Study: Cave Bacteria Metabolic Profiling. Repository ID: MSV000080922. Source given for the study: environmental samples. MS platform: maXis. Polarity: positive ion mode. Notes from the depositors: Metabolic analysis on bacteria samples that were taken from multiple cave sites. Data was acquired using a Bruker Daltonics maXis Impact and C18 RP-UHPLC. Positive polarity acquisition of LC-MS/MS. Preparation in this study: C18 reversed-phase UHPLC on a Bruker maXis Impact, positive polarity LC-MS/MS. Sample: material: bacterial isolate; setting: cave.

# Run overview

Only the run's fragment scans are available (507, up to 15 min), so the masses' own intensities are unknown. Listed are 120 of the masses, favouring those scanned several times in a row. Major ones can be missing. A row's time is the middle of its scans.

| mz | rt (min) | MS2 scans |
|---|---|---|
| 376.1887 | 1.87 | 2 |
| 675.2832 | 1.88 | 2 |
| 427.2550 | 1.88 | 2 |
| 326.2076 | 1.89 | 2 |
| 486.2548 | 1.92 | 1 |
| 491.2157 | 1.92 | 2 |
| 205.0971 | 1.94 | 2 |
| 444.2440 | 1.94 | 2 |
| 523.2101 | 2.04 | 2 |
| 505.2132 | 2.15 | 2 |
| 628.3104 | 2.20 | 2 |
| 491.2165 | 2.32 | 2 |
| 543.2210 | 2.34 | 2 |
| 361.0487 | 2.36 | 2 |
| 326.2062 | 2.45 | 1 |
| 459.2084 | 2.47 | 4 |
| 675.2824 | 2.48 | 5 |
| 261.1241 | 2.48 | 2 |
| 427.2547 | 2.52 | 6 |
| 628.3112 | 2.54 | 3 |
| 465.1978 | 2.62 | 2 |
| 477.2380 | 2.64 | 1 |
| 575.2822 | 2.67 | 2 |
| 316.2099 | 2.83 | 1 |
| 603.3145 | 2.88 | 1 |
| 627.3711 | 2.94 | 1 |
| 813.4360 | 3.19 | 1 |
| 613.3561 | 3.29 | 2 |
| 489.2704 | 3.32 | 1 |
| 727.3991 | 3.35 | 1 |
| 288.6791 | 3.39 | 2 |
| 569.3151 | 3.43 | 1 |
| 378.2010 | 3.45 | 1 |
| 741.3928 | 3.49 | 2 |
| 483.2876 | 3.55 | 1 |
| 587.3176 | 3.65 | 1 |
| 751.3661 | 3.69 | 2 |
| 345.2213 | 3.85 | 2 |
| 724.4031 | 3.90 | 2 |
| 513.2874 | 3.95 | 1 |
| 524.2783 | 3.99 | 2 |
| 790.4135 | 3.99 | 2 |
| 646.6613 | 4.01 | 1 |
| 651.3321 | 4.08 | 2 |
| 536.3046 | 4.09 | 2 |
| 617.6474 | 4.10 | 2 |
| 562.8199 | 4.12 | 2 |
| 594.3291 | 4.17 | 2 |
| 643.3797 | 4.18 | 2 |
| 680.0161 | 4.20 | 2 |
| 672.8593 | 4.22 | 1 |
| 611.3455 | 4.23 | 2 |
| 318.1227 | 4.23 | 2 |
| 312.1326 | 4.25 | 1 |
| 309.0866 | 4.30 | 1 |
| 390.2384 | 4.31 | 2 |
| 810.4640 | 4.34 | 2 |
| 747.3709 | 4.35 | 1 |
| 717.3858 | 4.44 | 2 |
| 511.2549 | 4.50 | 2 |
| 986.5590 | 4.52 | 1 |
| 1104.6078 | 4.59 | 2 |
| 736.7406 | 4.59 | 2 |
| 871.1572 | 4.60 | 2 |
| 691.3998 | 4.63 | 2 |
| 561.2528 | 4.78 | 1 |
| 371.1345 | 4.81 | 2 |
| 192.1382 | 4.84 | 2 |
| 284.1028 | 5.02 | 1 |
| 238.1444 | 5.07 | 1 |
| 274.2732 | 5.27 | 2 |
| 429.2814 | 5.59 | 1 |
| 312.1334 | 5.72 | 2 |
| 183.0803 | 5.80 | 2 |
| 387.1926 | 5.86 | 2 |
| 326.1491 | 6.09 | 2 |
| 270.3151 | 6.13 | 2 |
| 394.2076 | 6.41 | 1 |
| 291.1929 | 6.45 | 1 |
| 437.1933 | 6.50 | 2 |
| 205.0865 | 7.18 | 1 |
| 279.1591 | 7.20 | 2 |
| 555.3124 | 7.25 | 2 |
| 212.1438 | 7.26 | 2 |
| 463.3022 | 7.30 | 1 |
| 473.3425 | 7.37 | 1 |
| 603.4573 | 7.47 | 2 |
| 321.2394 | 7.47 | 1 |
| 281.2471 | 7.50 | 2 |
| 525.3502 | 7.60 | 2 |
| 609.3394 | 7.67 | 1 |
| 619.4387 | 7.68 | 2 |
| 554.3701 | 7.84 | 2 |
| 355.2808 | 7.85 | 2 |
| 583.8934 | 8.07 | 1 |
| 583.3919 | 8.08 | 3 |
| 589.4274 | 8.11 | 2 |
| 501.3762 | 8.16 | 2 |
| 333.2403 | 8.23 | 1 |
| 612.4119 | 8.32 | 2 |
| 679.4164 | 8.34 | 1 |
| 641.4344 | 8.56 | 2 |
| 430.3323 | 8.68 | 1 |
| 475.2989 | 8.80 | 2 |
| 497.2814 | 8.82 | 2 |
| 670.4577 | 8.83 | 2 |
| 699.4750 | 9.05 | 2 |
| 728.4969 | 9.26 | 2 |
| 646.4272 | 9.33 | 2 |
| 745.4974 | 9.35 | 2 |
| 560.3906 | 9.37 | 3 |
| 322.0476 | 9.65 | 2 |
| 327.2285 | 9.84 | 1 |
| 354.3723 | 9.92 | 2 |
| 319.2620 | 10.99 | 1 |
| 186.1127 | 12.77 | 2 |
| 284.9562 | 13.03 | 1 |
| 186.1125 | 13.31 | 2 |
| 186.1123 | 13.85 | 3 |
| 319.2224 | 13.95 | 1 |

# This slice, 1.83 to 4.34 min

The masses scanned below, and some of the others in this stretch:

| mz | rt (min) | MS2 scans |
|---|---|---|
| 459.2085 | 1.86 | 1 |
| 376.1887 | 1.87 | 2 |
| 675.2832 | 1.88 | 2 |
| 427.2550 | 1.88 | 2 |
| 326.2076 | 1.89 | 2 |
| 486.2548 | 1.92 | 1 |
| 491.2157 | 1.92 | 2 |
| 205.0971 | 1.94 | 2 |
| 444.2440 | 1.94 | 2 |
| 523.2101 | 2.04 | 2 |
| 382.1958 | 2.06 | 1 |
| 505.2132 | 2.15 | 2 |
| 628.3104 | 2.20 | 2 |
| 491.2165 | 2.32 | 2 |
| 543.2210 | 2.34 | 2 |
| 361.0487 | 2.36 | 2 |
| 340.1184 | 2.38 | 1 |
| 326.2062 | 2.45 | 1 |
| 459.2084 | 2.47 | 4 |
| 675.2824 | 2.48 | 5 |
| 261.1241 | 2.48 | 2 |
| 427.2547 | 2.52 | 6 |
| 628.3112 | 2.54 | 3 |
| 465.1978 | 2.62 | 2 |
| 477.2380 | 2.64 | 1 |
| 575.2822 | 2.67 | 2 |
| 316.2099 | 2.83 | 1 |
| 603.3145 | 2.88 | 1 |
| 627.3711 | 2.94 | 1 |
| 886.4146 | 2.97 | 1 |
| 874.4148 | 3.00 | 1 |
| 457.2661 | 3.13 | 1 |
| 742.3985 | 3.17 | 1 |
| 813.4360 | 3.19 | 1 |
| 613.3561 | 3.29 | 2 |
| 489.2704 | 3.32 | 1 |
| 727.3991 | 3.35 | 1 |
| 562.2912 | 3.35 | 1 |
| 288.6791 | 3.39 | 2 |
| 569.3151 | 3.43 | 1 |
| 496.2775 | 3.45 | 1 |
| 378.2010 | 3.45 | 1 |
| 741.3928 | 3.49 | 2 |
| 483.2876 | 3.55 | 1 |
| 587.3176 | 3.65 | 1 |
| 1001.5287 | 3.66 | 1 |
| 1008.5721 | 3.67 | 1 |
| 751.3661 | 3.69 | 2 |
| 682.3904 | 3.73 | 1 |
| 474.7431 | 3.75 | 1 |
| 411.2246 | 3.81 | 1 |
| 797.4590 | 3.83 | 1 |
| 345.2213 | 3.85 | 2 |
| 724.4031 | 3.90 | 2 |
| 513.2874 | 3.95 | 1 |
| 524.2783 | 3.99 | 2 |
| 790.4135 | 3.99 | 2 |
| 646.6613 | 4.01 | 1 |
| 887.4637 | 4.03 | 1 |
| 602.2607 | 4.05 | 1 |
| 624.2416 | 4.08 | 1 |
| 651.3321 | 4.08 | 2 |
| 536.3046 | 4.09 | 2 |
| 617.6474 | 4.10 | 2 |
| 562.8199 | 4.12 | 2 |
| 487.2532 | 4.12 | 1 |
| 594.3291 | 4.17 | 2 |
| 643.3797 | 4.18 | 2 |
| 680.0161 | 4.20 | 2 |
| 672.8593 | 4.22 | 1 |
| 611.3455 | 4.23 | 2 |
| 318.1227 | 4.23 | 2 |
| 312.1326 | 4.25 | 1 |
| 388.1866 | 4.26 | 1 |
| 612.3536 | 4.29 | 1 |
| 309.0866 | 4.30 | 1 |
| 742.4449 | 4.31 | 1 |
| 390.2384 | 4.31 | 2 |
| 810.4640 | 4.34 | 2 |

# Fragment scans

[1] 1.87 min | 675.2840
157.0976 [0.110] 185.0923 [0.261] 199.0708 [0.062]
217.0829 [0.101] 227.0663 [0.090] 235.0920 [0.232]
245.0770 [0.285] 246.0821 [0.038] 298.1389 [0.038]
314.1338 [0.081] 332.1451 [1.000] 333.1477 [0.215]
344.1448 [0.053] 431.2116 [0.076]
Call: Likely formula C27H42N6O14 ([M+H]+, ion C27H43N6O14+). Likely class: Polypeptides.
Assigned peaks:
- 157.0976 = C7H13N2O2+
- 185.0923 = C8H13N2O3+

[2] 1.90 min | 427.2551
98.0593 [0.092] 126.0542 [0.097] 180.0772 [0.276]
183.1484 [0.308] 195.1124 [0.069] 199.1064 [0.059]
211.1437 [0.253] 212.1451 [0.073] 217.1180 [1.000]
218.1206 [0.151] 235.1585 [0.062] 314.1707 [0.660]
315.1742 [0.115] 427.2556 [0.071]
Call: Likely formula C20H34N4O6 ([M+H]+, ion C20H35N4O6+). Likely class: Polypeptides.
Assigned peaks:
- 98.0593 = C5H8NO+
- 126.0542 = C6H8NO2+
- 180.0772 = C8H10N3O2+
- 183.1484 = C10H19N2O+
- 195.1124 = C10H15N2O2+
- 199.1064 = C9H15N2O3+
- 211.1437 = C11H19N2O2+
- 217.1180 = C9H17N2O4+
- 314.1707 = C14H24N3O5+ (C6H11NO lost)
- 427.2556 = C20H35N4O6+ (precursor)
Structure candidates for C20H34N4O6 [M+H]+, most likely first:
- CCC(C)C(N)C(=O)N1CCCC1C(=O)N1CCCC1C(=O)NC(C(=O)O)C(C)O (in silico): 8%
- CC(C)CC(N)C(=O)N1CCCC1C(=O)N1CCCC1C(=O)NC(C(=O)O)C(C)O (in silico): 5%
- other: 87%

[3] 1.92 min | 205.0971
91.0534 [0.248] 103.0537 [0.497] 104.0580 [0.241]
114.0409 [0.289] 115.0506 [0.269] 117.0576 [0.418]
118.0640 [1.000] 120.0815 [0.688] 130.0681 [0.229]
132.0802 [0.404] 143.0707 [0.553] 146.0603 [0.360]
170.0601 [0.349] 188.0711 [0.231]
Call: Likely formula C11H12N2O2 ([M+H]+, ion C11H13N2O2+).
Assigned peaks:
- 91.0534 = C7H7+ (C4H6N2O2 lost)
- 103.0537 = C8H7+ (C3H6N2O2 lost)
- 115.0506 = C4H7N2O2+ (C7H6 lost)
- 118.0640 = C8H8N+ (C3H5NO2 lost)
- 120.0815 = C8H10N+ (C3H3NO2 lost)
- 132.0802 = C9H10N+ (C2H3NO2 lost)
- 146.0603 = C9H8NO+ (C2H5NO lost)
- 170.0601 = C11H8NO+ (H2O + NH3 lost)
- 188.0711 = C11H10NO2+ (NH3 lost)
Structure candidates for C11H12N2O2 [M+H]+, most likely first:
- Tryptophan, NC(Cc1c[nH]c2ccccc12)C(=O)O: 16%
- O=C1CNC(=O)C(Cc2ccccc2)N1: 6%
- 4-amino-4-benzyl-3-methyl-1,2-oxazol-5-one, CC1=NOC(=O)C1(N)Cc1ccccc1: 4%
- 2-benzyl-1,3-diazinane-4,6-dione, O=C1CC(=O)NC(Cc2ccccc2)N1: 4%
- other: 70%

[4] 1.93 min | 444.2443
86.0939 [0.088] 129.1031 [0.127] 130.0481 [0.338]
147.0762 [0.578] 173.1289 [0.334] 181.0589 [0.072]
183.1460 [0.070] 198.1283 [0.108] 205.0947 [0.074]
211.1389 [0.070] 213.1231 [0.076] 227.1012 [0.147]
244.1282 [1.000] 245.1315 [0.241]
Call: Likely formula C19H33N5O7 ([M+H]+, ion C19H34N5O7+).
Assigned peaks:
- 129.1031 = C6H13N2O+
- 147.0762 = C5H11N2O3+
- 173.1289 = C8H17N2O2+
- 198.1283 = C14H16N+
- 211.1389 = C6H19N4O4+
- 213.1231 = C10H17N2O3+
Structure candidates for C19H33N5O7 [M+H]+, most likely first:
- CCC(C)C(NC(=O)C(N)CO)C(=O)N1CCCC1C(=O)NC(CCC(N)=O)C(=O)O (in silico): 13%
- CC(C)CC(NC(=O)C(N)CO)C(=O)N1CCCC1C(=O)NC(CCC(N)=O)C(=O)O (in silico): 6%
- other: 81%

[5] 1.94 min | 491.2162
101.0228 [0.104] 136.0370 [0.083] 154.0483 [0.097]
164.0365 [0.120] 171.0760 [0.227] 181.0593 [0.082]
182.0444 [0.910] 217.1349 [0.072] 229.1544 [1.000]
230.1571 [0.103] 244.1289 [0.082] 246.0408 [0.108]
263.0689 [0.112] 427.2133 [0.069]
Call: Likely formula C20H34N4O8S ([M+H]+, ion C20H35N4O8S+). Likely class: Polypeptides.
Assigned peaks:
- 101.0228 = C4H5O3+
- 171.0760 = C7H11N2O3+
- 181.0593 = C8H9N2O3+
- 182.0444 = C8H8NO4+
- 229.1544 = C11H21N2O3+
- 244.1289 = C10H18N3O4+

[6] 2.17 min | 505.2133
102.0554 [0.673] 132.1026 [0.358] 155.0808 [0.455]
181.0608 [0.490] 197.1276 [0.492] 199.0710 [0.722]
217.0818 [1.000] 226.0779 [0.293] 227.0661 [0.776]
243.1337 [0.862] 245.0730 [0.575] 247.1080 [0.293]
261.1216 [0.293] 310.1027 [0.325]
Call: Likely formula C20H32N4O11 ([M+H]+, ion C20H33N4O11+).
Assigned peaks:
- 102.0554 = C4H8NO2+
- 132.1026 = C6H14NO2+
- 155.0808 = C7H11N2O2+
- 181.0608 = C8H9N2O3+
- 197.1276 = C10H17N2O2+
- 199.0710 = C8H11N2O4+
- 217.0818 = C8H13N2O5+
- 227.0661 = C9H11N2O5+
- 243.1337 = C11H19N2O4+
- 247.1080 = C13H15N2O3+
- 310.1027 = C13H16N3O6+ (C7H17NO5 lost)

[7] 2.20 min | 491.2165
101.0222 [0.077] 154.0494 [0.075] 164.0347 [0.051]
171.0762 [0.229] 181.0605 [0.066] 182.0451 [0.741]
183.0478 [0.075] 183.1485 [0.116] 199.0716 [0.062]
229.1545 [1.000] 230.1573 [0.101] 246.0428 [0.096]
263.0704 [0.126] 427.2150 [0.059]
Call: Likely formula C20H34N4O8S ([M+H]+, ion C20H35N4O8S+). Likely class: Polypeptides.
Assigned peaks:
- 154.0494 = C7H8NO3+
- 164.0347 = C8H6NO3+
- 171.0762 = C7H11N2O3+
- 181.0605 = C8H9N2O3+
- 182.0451 = C8H8NO4+
- 183.1485 = C10H19N2O+
- 199.0716 = C8H11N2O4+
- 229.1545 = C11H21N2O3+
- 246.0428 = C9H12NO5S+

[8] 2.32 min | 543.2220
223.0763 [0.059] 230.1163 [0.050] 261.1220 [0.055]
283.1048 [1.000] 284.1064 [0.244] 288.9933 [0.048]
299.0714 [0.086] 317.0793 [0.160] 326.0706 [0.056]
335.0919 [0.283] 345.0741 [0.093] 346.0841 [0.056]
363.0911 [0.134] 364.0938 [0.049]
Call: The ion is C28H32N4NaO6+. Likely class: Carboxylic acids and derivatives.
Assigned peaks:
- 223.0763 = C15H11O2+
- 363.0911 = C18H16N2NaO5+ (C10H16N2O lost)

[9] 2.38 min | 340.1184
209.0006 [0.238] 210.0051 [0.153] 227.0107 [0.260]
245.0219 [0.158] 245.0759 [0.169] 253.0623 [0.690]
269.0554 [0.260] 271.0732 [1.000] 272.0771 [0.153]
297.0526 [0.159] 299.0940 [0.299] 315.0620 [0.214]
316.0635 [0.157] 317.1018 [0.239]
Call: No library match. Formula: undetermined.

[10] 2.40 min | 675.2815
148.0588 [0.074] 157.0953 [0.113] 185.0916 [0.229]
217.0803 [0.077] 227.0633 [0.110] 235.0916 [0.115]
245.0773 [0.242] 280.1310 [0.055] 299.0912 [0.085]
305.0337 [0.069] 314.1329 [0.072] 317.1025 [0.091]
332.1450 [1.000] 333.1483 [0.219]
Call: Likely formula C27H42N6O14 ([M+H]+, ion C27H43N6O14+). Likely class: Polypeptides.
Assigned peaks:
- 185.0916 = C8H13N2O3+
- 227.0633 = C4H11N4O7+

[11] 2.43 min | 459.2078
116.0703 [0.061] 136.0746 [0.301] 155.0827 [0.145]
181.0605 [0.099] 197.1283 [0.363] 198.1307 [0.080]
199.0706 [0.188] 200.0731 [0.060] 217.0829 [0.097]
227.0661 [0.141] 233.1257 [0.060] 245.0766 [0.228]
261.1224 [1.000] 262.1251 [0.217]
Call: Likely formula C19H30N4O9 ([M+H]+, ion C19H31N4O9+). This scan alone may not settle the call.
Assigned peaks:
- 116.0703 = C5H10NO2+
- 155.0827 = C7H11N2O2+
- 181.0605 = C8H9N2O3+
- 197.1283 = C10H17N2O2+
- 199.0706 = C8H11N2O4+
- 217.0829 = C8H13N2O5+
- 227.0661 = C9H11N2O5+
- 233.1257 = C8H17N4O4+
- 245.0766 = C9H13N2O6+
Structure candidates for C19H30N4O9 [M+H]+, most likely first:
- CC(C)C(NC(=O)C(CC(=O)O)NC(=O)C(N)CCC(=O)O)C(=O)N1CCCC1C(=O)O (in silico): 8%
- CC(C)C(NC(=O)C(CCC(=O)O)NC(=O)C(N)CC(=O)O)C(=O)N1CCCC1C(=O)O (in silico): 4%
- other: 88%

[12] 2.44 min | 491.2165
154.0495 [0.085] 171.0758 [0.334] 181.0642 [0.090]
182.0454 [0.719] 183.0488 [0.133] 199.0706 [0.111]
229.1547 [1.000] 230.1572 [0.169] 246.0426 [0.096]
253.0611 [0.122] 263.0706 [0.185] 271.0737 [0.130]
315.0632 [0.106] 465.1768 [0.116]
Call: Likely formula C20H34N4O8S ([M+H]+, ion C20H35N4O8S+). Likely class: Polypeptides.
Assigned peaks:
- 154.0495 = C7H8NO3+
- 171.0758 = C7H11N2O3+
- 182.0454 = C8H8NO4+
- 199.0706 = C8H11N2O4+
- 229.1547 = C11H21N2O3+

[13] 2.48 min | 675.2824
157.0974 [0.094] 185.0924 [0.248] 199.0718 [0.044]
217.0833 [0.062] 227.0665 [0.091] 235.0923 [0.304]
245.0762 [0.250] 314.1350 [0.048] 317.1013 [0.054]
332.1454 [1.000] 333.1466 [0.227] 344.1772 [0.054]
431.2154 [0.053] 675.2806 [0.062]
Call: Likely formula C27H42N6O14 ([M+H]+, ion C27H43N6O14+). Likely class: Polypeptides.
Assigned peaks:
- 157.0974 = C7H13N2O2+
- 185.0924 = C8H13N2O3+
- 314.1350 = C13H20N3O6+
- 675.2806 = C27H43N6O14+ (precursor)

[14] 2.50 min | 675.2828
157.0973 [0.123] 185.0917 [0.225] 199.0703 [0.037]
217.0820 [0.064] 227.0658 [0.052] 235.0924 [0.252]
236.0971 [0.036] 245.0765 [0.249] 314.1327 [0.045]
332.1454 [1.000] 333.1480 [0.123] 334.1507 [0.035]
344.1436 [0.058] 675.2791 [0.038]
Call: The ion is C27H43N6O14+. Likely class: Polypeptides.
Assigned peaks:
- 157.0973 = C7H13N2O2+
- 185.0917 = C8H13N2O3+
- 675.2791 = C27H43N6O14+ (precursor)

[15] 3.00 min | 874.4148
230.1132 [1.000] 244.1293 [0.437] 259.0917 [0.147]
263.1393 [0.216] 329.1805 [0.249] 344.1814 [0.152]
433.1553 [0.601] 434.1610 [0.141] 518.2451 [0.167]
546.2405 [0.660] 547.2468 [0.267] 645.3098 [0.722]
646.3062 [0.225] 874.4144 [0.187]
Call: Tentative composition C36H60N9O16+.

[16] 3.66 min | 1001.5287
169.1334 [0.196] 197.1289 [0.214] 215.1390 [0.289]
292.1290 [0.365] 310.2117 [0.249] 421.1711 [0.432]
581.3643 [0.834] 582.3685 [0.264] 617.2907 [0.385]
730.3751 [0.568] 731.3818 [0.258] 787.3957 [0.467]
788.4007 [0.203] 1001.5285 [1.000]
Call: Likely formula C47H72N10O14 ([M+H]+, ion C47H73N10O14+). Likely class: Carboxylic acids and derivatives.
Assigned peaks:
- 169.1334 = C9H17N2O+
- 197.1289 = C10H17N2O2+
- 1001.5285 = C47H73N10O14+ (precursor)
Structure candidates for C47H72N10O14 [M+H]+, most likely first:
- CC(C)CC(NC(=O)C(NC(=O)C1CCCN1C(=O)C(CCC(=O)O)NC(=O)C(CCC(N)=O)NC(=O)C(N)Cc1ccc(O)cc1)C(C)C)C(=O)NCC(=O)N1CCCC1C(=O)NC(C(=O)O)C(C)C: 43%
- other: 57%

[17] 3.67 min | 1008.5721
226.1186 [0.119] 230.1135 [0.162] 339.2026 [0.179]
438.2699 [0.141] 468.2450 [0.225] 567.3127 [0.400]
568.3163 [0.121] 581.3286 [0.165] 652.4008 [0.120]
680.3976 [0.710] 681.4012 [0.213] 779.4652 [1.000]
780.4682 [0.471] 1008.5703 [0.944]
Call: [M+H]+ of C46H77N11O14; a weak lead is CCC(C)C(NC(=O)C(CCC(=O)O)NC(=O)C(CC(C)C)NC(=O)C(CCC(N)=O)NC(=O)C1CCCN1C(=O)C(N)C(C)C)C(=O)NC(C(=O)N1CCCC1C(=O)NC(CC(N)=O)C(=O)O)C(C)C or something close to it.

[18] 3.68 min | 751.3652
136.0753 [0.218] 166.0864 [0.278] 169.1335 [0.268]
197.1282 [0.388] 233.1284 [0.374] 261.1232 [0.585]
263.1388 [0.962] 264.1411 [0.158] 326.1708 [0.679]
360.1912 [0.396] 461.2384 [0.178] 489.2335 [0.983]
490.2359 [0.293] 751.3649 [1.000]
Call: [M+H]+ of C38H50N6O10; probably CC(C)C(NC(=O)C1CCCN1C(=O)C(N)Cc1ccc(O)cc1)C(=O)NC(CCC(=O)O)C(=O)N1CCCC1C(=O)NC(Cc1ccccc1)C(=O)O or a near isomer. Likely class: Carboxylic acids and derivatives.
Assigned peaks:
- 136.0753 = C8H10NO+
- 166.0864 = C9H12NO2+
- 169.1335 = C9H17N2O+
- 197.1282 = C10H17N2O2+
- 233.1284 = C13H17N2O2+
- 261.1232 = C14H17N2O3+
- 263.1388 = C14H19N2O3+
- 751.3649 = C38H51N6O10+ (precursor)

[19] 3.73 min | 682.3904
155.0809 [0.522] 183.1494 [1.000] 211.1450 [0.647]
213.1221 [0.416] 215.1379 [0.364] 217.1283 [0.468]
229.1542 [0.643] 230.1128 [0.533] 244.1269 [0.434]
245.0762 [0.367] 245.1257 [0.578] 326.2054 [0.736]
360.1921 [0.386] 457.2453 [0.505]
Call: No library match. Formula: undetermined.

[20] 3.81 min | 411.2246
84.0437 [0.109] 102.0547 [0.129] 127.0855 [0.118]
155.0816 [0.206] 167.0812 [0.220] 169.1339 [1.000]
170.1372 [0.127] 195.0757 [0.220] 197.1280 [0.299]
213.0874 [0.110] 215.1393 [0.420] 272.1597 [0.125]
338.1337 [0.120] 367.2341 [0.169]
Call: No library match. Formula: undetermined. Mass differences fit CO2 to 367.2341. Low-mass fragments fit 102.0547 C4H8NO2+.

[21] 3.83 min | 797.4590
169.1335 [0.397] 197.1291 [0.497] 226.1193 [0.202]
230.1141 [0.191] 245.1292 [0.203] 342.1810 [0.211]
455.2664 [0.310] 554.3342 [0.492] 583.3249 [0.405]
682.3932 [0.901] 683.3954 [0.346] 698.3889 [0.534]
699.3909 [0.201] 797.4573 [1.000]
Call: Likely formula C40H60N8O9 ([M+H]+, ion C40H61N8O9+).
Assigned peaks:
- 169.1335 = C9H17N2O+
- 197.1291 = C10H17N2O2+
- 226.1193 = C10H16N3O3+
- 698.3889 = C35H52N7O8+ (C5H9NO lost)
- 797.4573 = C40H61N8O9+ (precursor)
Structure candidates for C40H60N8O9 [M+H]+, most likely first:
- CC(C)CC(NC(=O)C(Cc1ccccc1)NC(=O)C1CCCN1C(=O)C1CCCN1C(=O)C(N)C(C)C)C(=O)NC(CCC(N)=O)C(=O)N1CCCC1C(=O)O: 12%
- other: 88%

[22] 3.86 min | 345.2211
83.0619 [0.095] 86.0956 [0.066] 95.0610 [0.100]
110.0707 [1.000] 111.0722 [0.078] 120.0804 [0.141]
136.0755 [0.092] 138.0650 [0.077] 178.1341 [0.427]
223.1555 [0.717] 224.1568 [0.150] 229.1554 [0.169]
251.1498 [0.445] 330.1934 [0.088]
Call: Likely magnesium adduct ion: MgC13H34N2O5Na+.

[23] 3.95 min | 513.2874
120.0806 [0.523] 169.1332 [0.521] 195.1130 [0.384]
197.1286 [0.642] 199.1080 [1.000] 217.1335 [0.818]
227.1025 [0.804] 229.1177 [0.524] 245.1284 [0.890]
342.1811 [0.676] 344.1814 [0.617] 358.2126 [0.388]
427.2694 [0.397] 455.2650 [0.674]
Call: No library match. Formula: undetermined.

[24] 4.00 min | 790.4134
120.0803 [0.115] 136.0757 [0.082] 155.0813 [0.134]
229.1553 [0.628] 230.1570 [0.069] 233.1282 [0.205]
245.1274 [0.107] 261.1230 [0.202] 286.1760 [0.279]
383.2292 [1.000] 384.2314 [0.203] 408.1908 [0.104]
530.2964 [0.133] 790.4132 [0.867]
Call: [M+H]+ of C41H55N7O9; probably CCC(C)C(NC(=O)C1CCCN1C(=O)CNC(=O)C1CCCN1C(=O)C(Cc1ccccc1)NC(=O)C1CCCN1C(=O)C(N)Cc1ccc(O)cc1)C(=O)O or a near isomer.
Assigned peaks:
- 120.0803 = C8H10N+
- 136.0757 = C8H10NO+
- 155.0813 = C7H11N2O2+
- 229.1553 = C11H21N2O3+
- 233.1282 = C13H17N2O2+
- 261.1230 = C14H17N2O3+
- 790.4132 = C41H56N7O9+ (precursor)

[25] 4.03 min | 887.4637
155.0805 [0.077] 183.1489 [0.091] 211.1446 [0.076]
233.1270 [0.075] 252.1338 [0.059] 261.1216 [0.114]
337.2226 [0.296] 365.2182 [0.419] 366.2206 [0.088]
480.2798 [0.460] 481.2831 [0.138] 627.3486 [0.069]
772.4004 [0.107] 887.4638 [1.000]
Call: Likely formula C46H62N8O10 ([M+H]+, ion C46H63N8O10+). Likely class: Carboxylic acids and derivatives.
Assigned peaks:
- 183.1489 = C10H19N2O+
- 211.1446 = C11H19N2O2+
- 252.1338 = C12H18N3O3+
- 887.4638 = C46H63N8O10+ (precursor)

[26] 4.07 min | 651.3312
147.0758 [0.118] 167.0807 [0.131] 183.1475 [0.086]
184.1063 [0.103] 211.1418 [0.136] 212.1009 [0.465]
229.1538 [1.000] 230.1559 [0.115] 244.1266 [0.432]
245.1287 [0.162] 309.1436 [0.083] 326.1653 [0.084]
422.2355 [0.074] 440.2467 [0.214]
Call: Likely formula C30H46N6O10 ([M+H]+, ion C30H47N6O10+). This scan alone may not settle the call.
Assigned peaks:
- 147.0758 = C5H11N2O3+
- 167.0807 = C8H11N2O2+
- 229.1538 = C11H21N2O3+

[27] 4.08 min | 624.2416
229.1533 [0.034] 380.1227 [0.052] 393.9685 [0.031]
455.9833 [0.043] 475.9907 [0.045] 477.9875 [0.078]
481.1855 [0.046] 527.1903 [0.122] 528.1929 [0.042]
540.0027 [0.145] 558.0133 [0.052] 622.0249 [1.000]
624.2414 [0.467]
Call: The ion is C29H39N5NaO7S+. This scan alone may not settle the call. Some main peaks are unassigned, so the spectrum may be mixed.

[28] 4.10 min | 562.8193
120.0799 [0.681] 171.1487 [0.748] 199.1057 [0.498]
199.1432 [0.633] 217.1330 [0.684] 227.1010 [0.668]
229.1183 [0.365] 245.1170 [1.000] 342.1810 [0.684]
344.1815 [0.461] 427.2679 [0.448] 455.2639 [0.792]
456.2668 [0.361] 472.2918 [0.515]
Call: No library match. Formula: undetermined.

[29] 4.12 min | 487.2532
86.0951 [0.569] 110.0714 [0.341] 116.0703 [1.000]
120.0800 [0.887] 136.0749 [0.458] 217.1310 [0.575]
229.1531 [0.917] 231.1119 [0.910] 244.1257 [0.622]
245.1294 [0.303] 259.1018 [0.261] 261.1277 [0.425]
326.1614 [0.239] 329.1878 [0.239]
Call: Likely formula C25H34N4O6 ([M+H]+, ion C25H35N4O6+). This scan alone may not settle the call.
Assigned peaks:
- 86.0951 = C5H12N+
- 110.0714 = C5H8N3+
- 116.0703 = C5H10NO2+
- 120.0800 = C8H10N+
- 136.0749 = C8H10NO+
- 217.1310 = C8H17N4O3+
- 229.1531 = C11H21N2O3+
- 231.1119 = C13H15N2O2+
- 259.1018 = C9H15N4O5+
- 261.1277 = C19H17O+
- 326.1614 = C16H24NO6+ (C9H11N3 lost)

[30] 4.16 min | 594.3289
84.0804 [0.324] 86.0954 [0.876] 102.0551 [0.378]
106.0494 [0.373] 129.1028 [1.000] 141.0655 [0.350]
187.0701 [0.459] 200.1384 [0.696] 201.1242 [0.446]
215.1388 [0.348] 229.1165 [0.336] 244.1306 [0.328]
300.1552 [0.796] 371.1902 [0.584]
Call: Tentative composition C30H45N5NaO6+. Another ion of the same compound would help confirm this.
Assigned peaks:
- 84.0804 = C5H10N+
- 86.0954 = C5H12N+
- 102.0551 = C4H8NO2+
- 106.0494 = C3H8NO3+
- 129.1028 = C6H13N2O+
- 141.0655 = C6H9N2O2+

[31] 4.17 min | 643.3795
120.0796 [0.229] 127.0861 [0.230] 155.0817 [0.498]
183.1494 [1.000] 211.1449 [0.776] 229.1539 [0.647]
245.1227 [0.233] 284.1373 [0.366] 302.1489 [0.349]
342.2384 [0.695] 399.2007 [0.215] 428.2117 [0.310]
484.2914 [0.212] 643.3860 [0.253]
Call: Likely formula C33H50N6O7 ([M+H]+, ion C33H51N6O7+). This scan alone may not settle the call.
Assigned peaks:
- 120.0796 = C8H10N+
- 127.0861 = C6H11N2O+
- 155.0817 = C7H11N2O2+
- 183.1494 = C10H19N2O+
- 211.1449 = C11H19N2O2+
- 229.1539 = C11H21N2O3+
- 643.3860 = C33H51N6O7+ (precursor)

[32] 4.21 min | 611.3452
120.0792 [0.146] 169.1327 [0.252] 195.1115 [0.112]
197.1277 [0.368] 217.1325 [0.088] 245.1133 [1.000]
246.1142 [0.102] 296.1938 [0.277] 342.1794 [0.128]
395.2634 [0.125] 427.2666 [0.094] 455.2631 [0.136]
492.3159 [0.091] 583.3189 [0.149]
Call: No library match. Formula: undetermined. Mass differences fit C2H4 to 583.3189.

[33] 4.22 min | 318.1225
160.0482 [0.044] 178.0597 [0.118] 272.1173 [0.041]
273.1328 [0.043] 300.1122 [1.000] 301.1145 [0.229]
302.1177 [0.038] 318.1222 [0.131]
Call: Tentative composition C19H16N3O2+.
Assigned peaks:
- 178.0597 = C8H8N3O2+ (C11H8 lost)
- 272.1173 = C18H14N3+ (CH2O2 lost)
- 300.1122 = C19H14N3O+ (H2O lost)
- 318.1222 = C19H16N3O2+ (precursor)

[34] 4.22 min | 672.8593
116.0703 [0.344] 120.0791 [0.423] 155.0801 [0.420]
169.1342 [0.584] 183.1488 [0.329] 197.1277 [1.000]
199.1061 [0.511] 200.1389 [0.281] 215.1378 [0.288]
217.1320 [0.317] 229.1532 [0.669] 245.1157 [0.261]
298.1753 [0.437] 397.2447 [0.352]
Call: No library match. Formula: undetermined. Low-mass fragments fit 116.0703 C5H10NO2+.

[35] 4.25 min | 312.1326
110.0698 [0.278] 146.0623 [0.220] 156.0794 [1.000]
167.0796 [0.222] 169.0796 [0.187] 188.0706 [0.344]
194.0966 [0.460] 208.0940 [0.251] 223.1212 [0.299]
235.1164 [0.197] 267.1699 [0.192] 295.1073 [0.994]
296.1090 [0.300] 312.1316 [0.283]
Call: Likely formula C17H17N3O3 ([M+H]+, ion C17H18N3O3+). This scan alone may not settle the call.
Assigned peaks:
- 110.0698 = C5H8N3+
- 156.0794 = C11H10N+ (C6H8N2O3 lost)
- 188.0706 = C11H10NO2+ (C6H8N2O lost)
- 194.0966 = C14H12N+ (C3H6N2O3 lost)
- 223.1212 = C15H15N2+ (C2H3NO3 lost)
- 295.1073 = C17H15N2O3+ (NH3 lost)
- 312.1316 = C17H18N3O3+ (precursor)

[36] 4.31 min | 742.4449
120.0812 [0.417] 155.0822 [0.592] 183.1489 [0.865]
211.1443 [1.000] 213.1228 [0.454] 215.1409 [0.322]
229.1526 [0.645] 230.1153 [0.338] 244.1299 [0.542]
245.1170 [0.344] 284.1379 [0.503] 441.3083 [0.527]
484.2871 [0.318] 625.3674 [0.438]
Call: Tentative composition C38H60N7O8+. This scan alone may not settle the call.
Assigned peaks:
- 120.0812 = C8H10N+
- 155.0822 = C7H11N2O2+
- 183.1489 = C10H19N2O+
- 211.1443 = C11H19N2O2+
- 213.1228 = C10H17N2O3+
- 229.1526 = C11H21N2O3+
Structure candidates for C38H59N7O8 [M+H]+, most likely first:
- CCC(C)C(NC(=O)C(NC(=O)C1CCCN1C(=O)C(Cc1ccccc1)NC(=O)C1CCCN1C(=O)CN)C(C)CC)C(=O)NC(C(=O)O)C(C)C: 16%
- CCC(C)C(NC(=O)C1CCCN1C(=O)C(Cc1ccccc1)NC(=O)C1CCCN1C(=O)CN)C(=O)NC(CC(C)C)C(=O)NC(C(=O)O)C(C)C: 12%
- other: 72%

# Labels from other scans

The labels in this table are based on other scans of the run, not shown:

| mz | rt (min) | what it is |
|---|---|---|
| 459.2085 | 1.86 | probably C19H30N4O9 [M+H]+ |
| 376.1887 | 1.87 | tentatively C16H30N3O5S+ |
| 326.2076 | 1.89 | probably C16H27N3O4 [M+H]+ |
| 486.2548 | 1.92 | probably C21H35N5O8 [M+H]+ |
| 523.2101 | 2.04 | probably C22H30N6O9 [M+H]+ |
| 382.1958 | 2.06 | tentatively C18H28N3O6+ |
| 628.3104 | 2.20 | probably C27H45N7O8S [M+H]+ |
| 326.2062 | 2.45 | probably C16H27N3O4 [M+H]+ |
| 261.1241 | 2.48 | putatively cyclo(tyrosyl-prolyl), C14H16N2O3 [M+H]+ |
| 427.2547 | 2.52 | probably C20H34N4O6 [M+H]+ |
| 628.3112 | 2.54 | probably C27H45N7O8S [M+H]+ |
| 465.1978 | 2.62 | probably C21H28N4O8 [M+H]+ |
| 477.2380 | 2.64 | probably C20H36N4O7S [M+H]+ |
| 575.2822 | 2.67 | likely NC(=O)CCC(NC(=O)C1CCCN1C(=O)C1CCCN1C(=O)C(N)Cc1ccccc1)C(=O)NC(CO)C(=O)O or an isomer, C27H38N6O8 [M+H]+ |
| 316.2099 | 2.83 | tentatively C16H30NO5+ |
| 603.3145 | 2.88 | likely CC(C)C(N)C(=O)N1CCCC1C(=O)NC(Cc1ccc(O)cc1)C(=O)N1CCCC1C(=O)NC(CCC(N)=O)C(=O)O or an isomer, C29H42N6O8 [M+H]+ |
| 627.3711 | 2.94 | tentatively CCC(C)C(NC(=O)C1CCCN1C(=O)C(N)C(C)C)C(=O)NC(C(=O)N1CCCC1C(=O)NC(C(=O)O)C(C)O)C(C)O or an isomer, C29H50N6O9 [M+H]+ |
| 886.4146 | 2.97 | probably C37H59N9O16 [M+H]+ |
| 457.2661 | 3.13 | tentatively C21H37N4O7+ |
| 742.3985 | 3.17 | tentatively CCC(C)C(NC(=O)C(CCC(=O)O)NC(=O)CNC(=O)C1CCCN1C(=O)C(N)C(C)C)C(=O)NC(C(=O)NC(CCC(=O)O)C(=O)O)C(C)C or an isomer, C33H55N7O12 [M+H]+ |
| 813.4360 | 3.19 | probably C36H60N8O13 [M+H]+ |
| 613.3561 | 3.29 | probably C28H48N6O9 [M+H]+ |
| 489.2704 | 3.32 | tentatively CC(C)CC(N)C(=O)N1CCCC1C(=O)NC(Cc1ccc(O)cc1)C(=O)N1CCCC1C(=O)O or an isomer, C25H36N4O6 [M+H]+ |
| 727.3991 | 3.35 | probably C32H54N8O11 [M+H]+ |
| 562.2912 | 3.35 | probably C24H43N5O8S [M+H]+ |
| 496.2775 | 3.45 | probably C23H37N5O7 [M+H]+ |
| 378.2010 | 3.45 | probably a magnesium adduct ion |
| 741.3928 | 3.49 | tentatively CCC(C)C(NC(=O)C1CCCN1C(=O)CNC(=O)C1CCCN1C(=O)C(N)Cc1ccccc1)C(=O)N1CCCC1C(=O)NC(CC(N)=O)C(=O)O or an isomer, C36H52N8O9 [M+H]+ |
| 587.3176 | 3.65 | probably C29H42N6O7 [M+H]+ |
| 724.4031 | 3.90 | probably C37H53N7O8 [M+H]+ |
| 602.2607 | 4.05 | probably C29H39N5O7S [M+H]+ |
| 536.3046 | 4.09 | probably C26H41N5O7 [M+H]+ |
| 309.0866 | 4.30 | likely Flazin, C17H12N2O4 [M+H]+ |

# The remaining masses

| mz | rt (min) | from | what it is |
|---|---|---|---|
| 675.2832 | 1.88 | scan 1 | probably C27H42N6O14 [M+H]+ |
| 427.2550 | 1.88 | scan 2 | probably C20H34N4O6 [M+H]+ |
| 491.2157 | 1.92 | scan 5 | probably C20H34N4O8S [M+H]+ |
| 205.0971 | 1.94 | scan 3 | probably C11H12N2O2 [M+H]+ |
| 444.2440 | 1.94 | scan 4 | probably C19H33N5O7 [M+H]+ |
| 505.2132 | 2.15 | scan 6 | probably C20H32N4O11 [M+H]+ |
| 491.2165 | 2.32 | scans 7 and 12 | probably C20H34N4O8S [M+H]+ |
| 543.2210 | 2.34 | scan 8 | C28H32N4NaO6+ |
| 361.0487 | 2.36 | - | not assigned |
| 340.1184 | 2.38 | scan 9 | not assigned |
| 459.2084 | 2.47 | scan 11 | probably C19H30N4O9 [M+H]+ |
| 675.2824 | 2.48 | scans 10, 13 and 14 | probably C27H42N6O14 [M+H]+ |
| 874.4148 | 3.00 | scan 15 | tentatively C36H60N9O16+ |
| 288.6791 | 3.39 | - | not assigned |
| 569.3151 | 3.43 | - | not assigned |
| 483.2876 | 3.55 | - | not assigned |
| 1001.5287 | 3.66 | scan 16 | probably C47H72N10O14 [M+H]+ |
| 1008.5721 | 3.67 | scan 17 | tentatively CCC(C)C(NC(=O)C(CCC(=O)O)NC(=O)C(CC(C)C)NC(=O)C(CCC(N)=O)NC(=O)C1CCCN1C(=O)C(N)C(C)C)C(=O)NC(C(=O)N1CCCC1C(=O)NC(CC(N)=O)C(=O)O)C(C)C or an isomer, C46H77N11O14 [M+H]+ |
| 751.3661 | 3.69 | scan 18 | likely CC(C)C(NC(=O)C1CCCN1C(=O)C(N)Cc1ccc(O)cc1)C(=O)NC(CCC(=O)O)C(=O)N1CCCC1C(=O)NC(Cc1ccccc1)C(=O)O or an isomer, C38H50N6O10 [M+H]+ |
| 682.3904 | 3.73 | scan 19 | not assigned |
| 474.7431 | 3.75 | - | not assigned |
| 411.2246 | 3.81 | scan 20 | not assigned |
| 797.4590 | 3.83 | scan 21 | probably C40H60N8O9 [M+H]+ |
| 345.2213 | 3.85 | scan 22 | probably a magnesium adduct ion |
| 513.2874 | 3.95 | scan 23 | not assigned |
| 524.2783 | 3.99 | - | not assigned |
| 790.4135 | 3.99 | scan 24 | likely CCC(C)C(NC(=O)C1CCCN1C(=O)CNC(=O)C1CCCN1C(=O)C(Cc1ccccc1)NC(=O)C1CCCN1C(=O)C(N)Cc1ccc(O)cc1)C(=O)O or an isomer, C41H55N7O9 [M+H]+ |
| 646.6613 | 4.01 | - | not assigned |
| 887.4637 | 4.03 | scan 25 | probably C46H62N8O10 [M+H]+ |
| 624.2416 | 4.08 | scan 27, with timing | probably [M+Na]+ of the molecule that gives 602.2607 (C29H39N5O7S) |
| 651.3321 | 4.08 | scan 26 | probably C30H46N6O10 [M+H]+ |
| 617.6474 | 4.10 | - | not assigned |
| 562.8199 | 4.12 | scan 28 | not assigned |
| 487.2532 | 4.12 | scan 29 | probably C25H34N4O6 [M+H]+ |
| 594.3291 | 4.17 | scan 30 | tentatively C30H45N5NaO6+ |
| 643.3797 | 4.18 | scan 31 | probably C33H50N6O7 [M+H]+ |
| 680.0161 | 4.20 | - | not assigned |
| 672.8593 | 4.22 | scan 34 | not assigned |
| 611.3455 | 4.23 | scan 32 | not assigned |
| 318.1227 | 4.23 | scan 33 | tentatively C19H16N3O2+ |
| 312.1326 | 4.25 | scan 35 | probably C17H17N3O3 [M+H]+ |
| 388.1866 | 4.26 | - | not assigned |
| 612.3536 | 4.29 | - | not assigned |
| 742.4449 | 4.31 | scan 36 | tentatively C38H60N7O8+ |
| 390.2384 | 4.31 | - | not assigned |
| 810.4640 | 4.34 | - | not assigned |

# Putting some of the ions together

- At 4.05 min, 2 masses probably come from one molecule, C29H39N5O7S: 602.2607 [M+H]+ and 624.2416 [M+Na]+.